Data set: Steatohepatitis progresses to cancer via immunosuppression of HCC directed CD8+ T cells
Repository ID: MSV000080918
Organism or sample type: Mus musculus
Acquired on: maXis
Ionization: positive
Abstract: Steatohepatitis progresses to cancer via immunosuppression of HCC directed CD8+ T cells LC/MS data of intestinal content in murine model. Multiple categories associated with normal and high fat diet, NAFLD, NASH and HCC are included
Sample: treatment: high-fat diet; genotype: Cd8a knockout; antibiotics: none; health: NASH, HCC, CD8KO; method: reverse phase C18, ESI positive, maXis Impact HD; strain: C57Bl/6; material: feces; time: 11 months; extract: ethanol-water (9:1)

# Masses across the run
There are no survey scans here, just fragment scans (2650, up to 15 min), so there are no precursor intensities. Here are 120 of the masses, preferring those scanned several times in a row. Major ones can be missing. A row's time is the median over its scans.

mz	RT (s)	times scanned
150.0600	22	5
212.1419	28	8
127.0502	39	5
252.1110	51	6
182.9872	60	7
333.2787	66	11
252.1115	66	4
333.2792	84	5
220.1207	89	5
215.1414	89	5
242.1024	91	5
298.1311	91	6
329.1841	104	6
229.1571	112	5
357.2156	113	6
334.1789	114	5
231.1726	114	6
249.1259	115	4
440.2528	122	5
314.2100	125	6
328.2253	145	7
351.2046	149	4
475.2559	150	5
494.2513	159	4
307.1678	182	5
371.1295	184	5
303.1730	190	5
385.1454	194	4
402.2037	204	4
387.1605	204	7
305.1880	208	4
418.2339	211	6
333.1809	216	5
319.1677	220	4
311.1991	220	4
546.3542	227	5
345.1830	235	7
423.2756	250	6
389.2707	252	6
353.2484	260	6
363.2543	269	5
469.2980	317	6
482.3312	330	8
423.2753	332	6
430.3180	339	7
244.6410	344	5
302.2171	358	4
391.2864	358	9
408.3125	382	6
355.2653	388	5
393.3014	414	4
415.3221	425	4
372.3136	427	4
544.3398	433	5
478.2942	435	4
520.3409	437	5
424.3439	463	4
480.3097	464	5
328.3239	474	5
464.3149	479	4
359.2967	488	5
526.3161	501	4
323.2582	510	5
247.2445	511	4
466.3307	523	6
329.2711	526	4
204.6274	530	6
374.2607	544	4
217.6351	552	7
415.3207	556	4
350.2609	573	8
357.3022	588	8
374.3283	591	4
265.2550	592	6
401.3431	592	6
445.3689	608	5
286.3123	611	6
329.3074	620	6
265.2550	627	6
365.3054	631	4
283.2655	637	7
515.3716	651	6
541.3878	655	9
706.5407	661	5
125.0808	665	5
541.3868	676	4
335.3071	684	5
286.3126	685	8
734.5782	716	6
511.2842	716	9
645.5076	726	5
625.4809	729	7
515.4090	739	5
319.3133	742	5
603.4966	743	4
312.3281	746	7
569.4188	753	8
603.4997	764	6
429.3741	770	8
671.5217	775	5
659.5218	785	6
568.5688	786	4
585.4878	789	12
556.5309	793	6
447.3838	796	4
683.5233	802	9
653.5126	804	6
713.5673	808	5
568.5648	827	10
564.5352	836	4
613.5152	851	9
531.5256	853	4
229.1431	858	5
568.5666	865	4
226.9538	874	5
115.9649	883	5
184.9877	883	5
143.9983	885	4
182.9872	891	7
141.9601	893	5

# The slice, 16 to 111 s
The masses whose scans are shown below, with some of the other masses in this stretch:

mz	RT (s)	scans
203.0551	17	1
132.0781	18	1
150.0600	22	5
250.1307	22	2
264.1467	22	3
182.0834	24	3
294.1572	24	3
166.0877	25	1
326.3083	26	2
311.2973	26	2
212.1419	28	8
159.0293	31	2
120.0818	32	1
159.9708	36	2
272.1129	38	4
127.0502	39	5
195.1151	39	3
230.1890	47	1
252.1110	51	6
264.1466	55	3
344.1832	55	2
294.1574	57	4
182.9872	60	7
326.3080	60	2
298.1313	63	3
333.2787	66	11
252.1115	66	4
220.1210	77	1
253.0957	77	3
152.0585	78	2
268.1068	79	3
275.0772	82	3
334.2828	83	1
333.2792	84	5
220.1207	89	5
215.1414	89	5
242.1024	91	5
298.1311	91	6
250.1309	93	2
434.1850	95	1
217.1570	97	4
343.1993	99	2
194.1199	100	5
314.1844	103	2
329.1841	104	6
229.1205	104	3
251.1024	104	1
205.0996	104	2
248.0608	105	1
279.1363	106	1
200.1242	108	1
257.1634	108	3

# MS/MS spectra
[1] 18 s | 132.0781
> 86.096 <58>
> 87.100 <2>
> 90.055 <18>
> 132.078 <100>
The ion is C4H10N3O2+.

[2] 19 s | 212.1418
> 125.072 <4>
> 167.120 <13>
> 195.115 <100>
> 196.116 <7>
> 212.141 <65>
The ion is C10H18N3O2+.
Peak formulas, by exact mass:
  m/z 212.141 precursor
  m/z 195.115 C10H15N2O2+
  m/z 167.120 C9H15N2O+
Ranked candidates for C10H17N3O2 [M+H]+:
  NCCCC1NC(=O)C2CCCN2C1=O: 0.14
  something else: 0.86

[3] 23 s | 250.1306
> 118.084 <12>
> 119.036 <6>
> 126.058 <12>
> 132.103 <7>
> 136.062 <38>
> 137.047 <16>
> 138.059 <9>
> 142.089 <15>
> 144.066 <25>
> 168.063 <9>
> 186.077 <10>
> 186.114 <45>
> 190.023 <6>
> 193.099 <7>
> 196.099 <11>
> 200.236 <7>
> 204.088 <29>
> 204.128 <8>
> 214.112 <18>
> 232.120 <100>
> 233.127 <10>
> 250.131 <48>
Likely formula C10H19NO6 ([M+H]+, ion C10H20NO6+).
Peak formulas, by exact mass:
  m/z 250.131 precursor
  m/z 232.120 C10H18NO5+
  m/z 204.088 C8H14NO5+
  m/z 196.099 C10H14NO3+
  m/z 186.114 C9H16NO3+
  m/z 186.077 C8H12NO4+
  m/z 144.066 C6H10NO3+
  m/z 142.089 C7H12NO2+
  m/z 137.047 C4H9O5+
  m/z 136.062 C4H10NO4+
  m/z 132.103 C6H14NO2+
  m/z 126.058 C6H8NO2+
  m/z 119.036 C4H7O4+
Ranked candidates for C10H19NO6 [M+H]+:
  CC(C)C(NCC(=O)C(O)C(O)CO)C(=O)O: 0.23
  O=C(O)C1CCCN1CC(O)C(O)C(O)CO: 0.09
  Conagenin, CC(O)C(C)C(O)C(=O)NC(C)(CO)C(=O)O: 0.04
  something else: 0.64

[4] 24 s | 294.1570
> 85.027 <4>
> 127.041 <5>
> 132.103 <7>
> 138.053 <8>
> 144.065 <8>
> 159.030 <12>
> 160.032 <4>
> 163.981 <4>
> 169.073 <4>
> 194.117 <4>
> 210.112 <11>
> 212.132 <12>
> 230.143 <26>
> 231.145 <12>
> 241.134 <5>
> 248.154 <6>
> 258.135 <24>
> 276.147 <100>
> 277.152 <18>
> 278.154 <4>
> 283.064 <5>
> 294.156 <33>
Ion formula probably C12H24NO7+.
Peak formulas, by exact mass:
  m/z 294.156 precursor
  m/z 276.147 C12H22NO6+
  m/z 258.135 C12H20NO5+
  m/z 230.143 C11H20NO4+
  m/z 212.132 C11H18NO3+
  m/z 210.112 C11H16NO3+
  m/z 169.073 C5H13O6+
  m/z 159.030 C6H7O5+
  m/z 144.065 C6H10NO3+
  m/z 132.103 C6H14NO2+
  m/z 127.041 C6H7O3+
  m/z 85.027 C4H5O2+

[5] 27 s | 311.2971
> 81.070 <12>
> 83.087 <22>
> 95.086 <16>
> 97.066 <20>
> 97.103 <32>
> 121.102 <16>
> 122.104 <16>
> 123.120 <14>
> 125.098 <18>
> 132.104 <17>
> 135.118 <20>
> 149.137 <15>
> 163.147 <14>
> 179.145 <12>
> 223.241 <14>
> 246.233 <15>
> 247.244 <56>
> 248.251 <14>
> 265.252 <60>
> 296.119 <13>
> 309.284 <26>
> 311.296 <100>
The ion is C20H39O2+.
Peak formulas, by exact mass:
  m/z 311.296 precursor
  m/z 265.252 C18H33O+
  m/z 247.244 C18H31+
  m/z 135.118 C10H15+
  m/z 125.098 C8H13O+
  m/z 121.102 C9H13+
  m/z 97.103 C7H13+
  m/z 97.066 C6H9O+
  m/z 95.086 C7H11+
  m/z 83.087 C6H11+
  m/z 81.070 C6H9+

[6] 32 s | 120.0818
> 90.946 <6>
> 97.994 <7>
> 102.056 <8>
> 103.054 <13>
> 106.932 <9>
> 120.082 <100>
The ion is C8H10N+. A better scan would help confirm this.

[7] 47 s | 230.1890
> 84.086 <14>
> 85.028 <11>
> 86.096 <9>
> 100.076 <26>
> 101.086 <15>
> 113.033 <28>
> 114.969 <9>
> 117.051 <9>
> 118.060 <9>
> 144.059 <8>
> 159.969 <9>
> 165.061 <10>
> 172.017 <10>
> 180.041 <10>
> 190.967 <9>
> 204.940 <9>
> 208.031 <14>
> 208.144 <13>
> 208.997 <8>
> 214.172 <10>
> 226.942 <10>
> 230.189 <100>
Ion formula probably C11H24N3O2+. A better scan would help confirm this.

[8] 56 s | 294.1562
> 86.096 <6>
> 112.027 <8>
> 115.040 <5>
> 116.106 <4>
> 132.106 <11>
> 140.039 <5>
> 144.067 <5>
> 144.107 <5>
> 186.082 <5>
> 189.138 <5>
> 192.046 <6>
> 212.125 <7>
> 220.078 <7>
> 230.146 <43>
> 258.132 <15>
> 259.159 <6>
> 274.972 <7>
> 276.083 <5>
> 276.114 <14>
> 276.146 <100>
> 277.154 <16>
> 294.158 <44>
Likely formula C12H23NO7 ([M+H]+, ion C12H24NO7+).
Peak formulas, by exact mass:
  m/z 294.158 precursor
  m/z 276.146 C12H22NO6+
  m/z 144.067 C6H10NO3+
  m/z 116.106 C6H14NO+
  m/z 115.040 C5H7O3+
  m/z 86.096 C5H12N+
Ranked candidates for C12H23NO7 [M+H]+:
  CC(C)CC(NC(C=O)C(O)C(O)C(O)CO)C(=O)O: 0.10
  something else: 0.90

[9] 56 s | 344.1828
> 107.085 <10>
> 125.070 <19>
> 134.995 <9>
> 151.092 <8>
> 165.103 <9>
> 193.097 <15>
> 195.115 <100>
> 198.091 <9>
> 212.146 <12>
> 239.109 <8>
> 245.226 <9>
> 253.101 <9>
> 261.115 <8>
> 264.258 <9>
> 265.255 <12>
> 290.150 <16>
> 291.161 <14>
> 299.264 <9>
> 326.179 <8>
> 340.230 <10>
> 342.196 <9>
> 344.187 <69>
Precursor loses 3 H2O to 290.150. No confident formula. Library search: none.

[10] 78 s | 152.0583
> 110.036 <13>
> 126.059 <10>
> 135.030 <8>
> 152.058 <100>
The ion is C5H6N5O+.
Peak formulas, by exact mass:
  m/z 152.058 precursor
  m/z 135.030 C5H3N4O+
  m/z 110.036 C4H4N3O+

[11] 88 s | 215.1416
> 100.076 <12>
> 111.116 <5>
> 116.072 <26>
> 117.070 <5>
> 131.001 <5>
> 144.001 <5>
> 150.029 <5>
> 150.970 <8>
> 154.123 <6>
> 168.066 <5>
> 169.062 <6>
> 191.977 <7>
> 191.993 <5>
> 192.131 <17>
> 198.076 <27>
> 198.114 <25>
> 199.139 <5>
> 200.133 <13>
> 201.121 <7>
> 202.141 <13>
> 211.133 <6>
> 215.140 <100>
Ion formula probably C10H19N2O3+. A better scan would help confirm this.

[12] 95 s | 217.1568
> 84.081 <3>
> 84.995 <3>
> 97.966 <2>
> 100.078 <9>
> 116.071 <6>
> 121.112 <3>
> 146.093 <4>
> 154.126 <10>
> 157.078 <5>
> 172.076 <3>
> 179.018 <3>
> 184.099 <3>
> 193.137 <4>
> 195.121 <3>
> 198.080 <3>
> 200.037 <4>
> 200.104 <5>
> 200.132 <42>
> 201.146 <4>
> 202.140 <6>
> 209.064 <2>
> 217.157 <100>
The ion is C10H21N2O3+. A better scan would help confirm this.

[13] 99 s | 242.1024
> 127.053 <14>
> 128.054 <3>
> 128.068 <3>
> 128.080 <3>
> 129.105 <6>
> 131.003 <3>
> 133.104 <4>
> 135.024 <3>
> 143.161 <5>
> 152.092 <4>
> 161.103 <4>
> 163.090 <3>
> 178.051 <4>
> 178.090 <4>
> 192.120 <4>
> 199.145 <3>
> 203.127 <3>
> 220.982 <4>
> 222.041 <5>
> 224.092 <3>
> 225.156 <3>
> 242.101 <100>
Ion formula probably C11H16NO5+. A better scan would help confirm this.

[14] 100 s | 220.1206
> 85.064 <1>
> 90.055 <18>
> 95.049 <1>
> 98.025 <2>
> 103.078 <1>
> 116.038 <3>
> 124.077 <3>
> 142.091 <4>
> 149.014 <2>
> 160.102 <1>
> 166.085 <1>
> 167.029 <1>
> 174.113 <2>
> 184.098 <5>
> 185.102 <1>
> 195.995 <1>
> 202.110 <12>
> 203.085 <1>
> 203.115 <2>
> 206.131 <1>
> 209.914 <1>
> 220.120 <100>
Tentatively pantothenic acid, CC(C)(CO)C(O)C(=O)NCCC(=O)O or a related isomer (C9H17NO5, [M+H]+).
Peak formulas, by exact mass:
  m/z 220.120 precursor
  m/z 202.110 C9H16NO4+
  m/z 184.098 C9H14NO3+
  m/z 174.113 C8H16NO3+
  m/z 124.077 C7H10NO+
  m/z 103.078 C5H11O2+
  m/z 98.025 C4H4NO2+
  m/z 95.049 C6H7O+
  m/z 90.055 C3H8NO2+
  m/z 85.064 C5H9O+
Ranked candidates for C9H17NO5 [M+H]+:
  pantothenic acid, CC(C)(CO)C(O)C(=O)NCCC(=O)O: 0.26
  something else: 0.74

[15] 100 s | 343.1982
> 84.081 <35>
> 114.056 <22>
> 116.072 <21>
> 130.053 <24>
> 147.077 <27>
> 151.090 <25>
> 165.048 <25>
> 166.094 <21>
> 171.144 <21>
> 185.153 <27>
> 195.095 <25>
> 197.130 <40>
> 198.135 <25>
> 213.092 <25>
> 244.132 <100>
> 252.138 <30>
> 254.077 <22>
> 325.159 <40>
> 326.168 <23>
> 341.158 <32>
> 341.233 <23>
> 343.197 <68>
Ion formula probably C15H27N4O5+. A better scan would help confirm this.
Peak formulas, by exact mass:
  m/z 343.197 precursor
  m/z 252.138 C12H18N3O3+
  m/z 244.132 C10H18N3O4+
  m/z 197.130 C10H17N2O2+
  m/z 195.095 C13H11N2+
  m/z 147.077 C5H11N2O3+
  m/z 116.072 C5H10NO2+
  m/z 114.056 C5H8NO2+
  m/z 84.081 C5H10N+
Ranked candidates for C15H26N4O5 [M+H]+:
  Val-Gln-Pro, CC(C)C(N)C(=O)NC(CCC(N)=O)C(=O)N1CCCC1C(=O)O: 0.11
  Val-Pro-Gln, CC(C)C(N)C(=O)N1CCCC1C(=O)NC(CCC(N)=O)C(=O)O: 0.09
  something else: 0.80

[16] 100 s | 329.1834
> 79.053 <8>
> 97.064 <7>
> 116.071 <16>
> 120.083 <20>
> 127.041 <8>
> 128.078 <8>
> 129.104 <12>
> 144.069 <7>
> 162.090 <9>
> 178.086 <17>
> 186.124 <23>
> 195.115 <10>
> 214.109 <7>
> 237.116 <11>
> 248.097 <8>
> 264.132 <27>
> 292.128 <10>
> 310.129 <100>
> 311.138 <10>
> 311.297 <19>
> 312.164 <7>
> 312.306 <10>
The ion is C14H25N4O5+. A better scan would help confirm this.

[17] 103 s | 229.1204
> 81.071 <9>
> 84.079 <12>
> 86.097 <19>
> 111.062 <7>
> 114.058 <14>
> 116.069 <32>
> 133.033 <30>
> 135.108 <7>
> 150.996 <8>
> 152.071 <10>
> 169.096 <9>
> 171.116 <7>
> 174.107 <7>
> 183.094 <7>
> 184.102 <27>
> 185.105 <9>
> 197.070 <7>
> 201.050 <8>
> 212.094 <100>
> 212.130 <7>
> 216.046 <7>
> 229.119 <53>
Likely formula C10H16N2O4 ([M+H]+, ion C10H17N2O4+). A better scan would help confirm this.
Peak formulas, by exact mass:
  m/z 229.119 precursor
  m/z 212.094 C10H14NO4+
  m/z 171.116 C8H15N2O2+
  m/z 152.071 C8H10NO2+
  m/z 86.097 C5H12N+
  m/z 81.071 C6H9+
Ranked candidates for C10H16N2O4 [M+H]+:
  NC(=O)CCCC(=O)N1CCCC1C(=O)O (in silico): 0.20
  CC(CC(N)=O)C(=O)N1CCCC1C(=O)O: 0.04
  something else: 0.76

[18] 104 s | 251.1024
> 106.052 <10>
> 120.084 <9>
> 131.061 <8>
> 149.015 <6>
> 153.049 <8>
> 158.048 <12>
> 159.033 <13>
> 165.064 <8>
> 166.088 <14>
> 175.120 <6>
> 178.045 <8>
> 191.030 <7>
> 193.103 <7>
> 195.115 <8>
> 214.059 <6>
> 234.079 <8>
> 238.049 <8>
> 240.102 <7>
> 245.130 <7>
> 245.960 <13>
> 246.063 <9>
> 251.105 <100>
Comes out with scan 17, and together they fit one molecule, C10H16N2O4, as [M+H]+ there and [M+Na]+ here. That would make the ion C10H16N2NaO4+.

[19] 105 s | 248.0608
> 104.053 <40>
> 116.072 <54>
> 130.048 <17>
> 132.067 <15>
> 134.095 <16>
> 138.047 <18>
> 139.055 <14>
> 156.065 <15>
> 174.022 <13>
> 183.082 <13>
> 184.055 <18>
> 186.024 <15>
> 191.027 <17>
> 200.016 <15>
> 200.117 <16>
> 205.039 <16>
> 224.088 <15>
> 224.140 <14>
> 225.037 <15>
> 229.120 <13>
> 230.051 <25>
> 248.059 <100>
Precursor loses H2O to 230.051. By mass alone: 116.072 C5H10NO2+. No confident formula. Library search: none.

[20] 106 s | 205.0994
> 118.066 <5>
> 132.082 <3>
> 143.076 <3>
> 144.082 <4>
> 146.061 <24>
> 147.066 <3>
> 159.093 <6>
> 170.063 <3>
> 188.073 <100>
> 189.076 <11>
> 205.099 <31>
[M+H]+ of C11H12N2O2, probably Tryptophan, NC(Cc1c[nH]c2ccccc12)C(=O)O.
Peak formulas, by exact mass:
  m/z 205.099 precursor
  m/z 188.073 C11H10NO2+
  m/z 159.093 C10H11N2+ tryptophan immonium
  m/z 146.061 C9H8NO+
  m/z 118.066 C8H8N+ (piece *c1c[nH]c2ccccc12)
Ranked candidates for C11H12N2O2 [M+H]+:
  Tryptophan, NC(Cc1c[nH]c2ccccc12)C(=O)O: 0.84
  something else: 0.16

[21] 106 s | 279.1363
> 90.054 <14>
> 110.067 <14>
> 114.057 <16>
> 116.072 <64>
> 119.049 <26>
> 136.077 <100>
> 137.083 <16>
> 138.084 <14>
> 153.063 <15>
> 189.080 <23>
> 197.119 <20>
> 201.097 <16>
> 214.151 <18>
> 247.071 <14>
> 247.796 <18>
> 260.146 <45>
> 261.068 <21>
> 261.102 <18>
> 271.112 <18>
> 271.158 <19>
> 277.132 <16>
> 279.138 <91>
Likely formula C14H18N2O4 ([M+H]+, ion C14H19N2O4+). A better scan would help confirm this.
Peak formulas, by exact mass:
  m/z 279.138 precursor
  m/z 197.119 C11H17O3+
  m/z 136.077 C8H10NO+
  m/z 119.049 C8H7O+
  m/z 116.072 C5H10NO2+
  m/z 114.057 C5H8NO2+
  m/z 90.054 C3H8NO2+
Ranked candidates for C14H18N2O4 [M+H]+:
  tyrosyl-proline, NC(Cc1ccc(O)cc1)C(=O)N1CCCC1C(=O)O: 0.13
  C=CCC(NC(=O)C(N)Cc1ccc(O)cc1)C(=O)O: 0.03
  something else: 0.84

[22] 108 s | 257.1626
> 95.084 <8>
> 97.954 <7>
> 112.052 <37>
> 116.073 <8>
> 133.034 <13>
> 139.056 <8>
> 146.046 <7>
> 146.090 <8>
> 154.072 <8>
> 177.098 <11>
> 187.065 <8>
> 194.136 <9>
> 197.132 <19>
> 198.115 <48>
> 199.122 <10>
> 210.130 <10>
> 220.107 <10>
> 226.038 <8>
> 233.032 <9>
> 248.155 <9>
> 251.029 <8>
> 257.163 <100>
Ion formula probably C11H21N4O3+. A better scan would help confirm this.

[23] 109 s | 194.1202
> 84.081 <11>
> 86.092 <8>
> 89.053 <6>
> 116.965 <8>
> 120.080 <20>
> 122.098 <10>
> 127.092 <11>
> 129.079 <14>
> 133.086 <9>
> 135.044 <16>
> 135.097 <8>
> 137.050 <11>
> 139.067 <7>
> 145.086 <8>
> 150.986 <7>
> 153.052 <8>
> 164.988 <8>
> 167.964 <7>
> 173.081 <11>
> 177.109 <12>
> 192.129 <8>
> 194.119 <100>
Ion formula probably C11H16NO2+. A better scan would help confirm this.

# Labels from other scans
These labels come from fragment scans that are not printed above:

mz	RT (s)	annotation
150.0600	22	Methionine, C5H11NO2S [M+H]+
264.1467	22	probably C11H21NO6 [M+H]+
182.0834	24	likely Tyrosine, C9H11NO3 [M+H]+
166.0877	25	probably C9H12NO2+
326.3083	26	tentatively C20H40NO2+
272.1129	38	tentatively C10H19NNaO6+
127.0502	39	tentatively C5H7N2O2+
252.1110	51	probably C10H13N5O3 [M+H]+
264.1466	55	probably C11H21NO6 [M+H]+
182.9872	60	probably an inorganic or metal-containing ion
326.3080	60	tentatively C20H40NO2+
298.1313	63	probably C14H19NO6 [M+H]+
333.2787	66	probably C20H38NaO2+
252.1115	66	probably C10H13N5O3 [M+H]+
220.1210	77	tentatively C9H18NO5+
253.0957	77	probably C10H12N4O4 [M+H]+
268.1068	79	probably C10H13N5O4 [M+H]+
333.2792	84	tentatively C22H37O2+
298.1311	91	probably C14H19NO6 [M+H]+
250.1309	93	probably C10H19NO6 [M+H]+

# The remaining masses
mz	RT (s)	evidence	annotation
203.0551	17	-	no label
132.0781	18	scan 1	probably C4H10N3O2+
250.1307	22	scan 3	probably C10H19NO6 [M+H]+
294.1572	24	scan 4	tentatively C12H24NO7+
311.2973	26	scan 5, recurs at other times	C20H39O2+ (perhaps background, or a peak's tail)
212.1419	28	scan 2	C10H18N3O2+
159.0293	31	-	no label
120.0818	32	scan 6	probably C8H10N+
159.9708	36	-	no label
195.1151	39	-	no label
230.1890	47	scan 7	tentatively C11H24N3O2+
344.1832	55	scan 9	no label
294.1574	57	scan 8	probably C12H23NO7 [M+H]+
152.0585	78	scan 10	C5H6N5O+
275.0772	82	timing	probably [M+Na]+ of the molecule that gives 253.0957 (C10H12N4O4)
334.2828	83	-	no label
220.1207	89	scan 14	tentatively pantothenic acid or an isomer, C9H17NO5 [M+H]+
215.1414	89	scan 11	tentatively C10H19N2O3+
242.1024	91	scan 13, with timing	tentatively C11H16NO5+, though it may just be [M+Na]+ of the molecule that gives 220.1207 (tentatively pantothenic acid or an isomer)
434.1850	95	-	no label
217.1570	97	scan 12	probably C10H21N2O3+
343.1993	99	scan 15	tentatively C15H27N4O5+
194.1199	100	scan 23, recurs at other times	tentatively C11H16NO2+ (perhaps background, or a peak's tail)
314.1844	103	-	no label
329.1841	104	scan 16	probably C14H25N4O5+
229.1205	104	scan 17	probably C10H16N2O4 [M+H]+
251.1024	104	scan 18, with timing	probably [M+Na]+ of the molecule that gives 229.1205 (C10H16N2O4)
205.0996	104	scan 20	likely Tryptophan, C11H12N2O2 [M+H]+
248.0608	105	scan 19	no label
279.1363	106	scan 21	probably C14H18N2O4 [M+H]+
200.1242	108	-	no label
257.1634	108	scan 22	tentatively C11H21N4O3+

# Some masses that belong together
- At 77 s, 2 masses probably come from one molecule, C10H12N4O4: 253.0957 [M+H]+ and 275.0772 [M+Na]+.
- At 104 s, 2 masses probably come from one molecule, C10H16N2O4: 229.1205 [M+H]+ and 251.1024 [M+Na]+.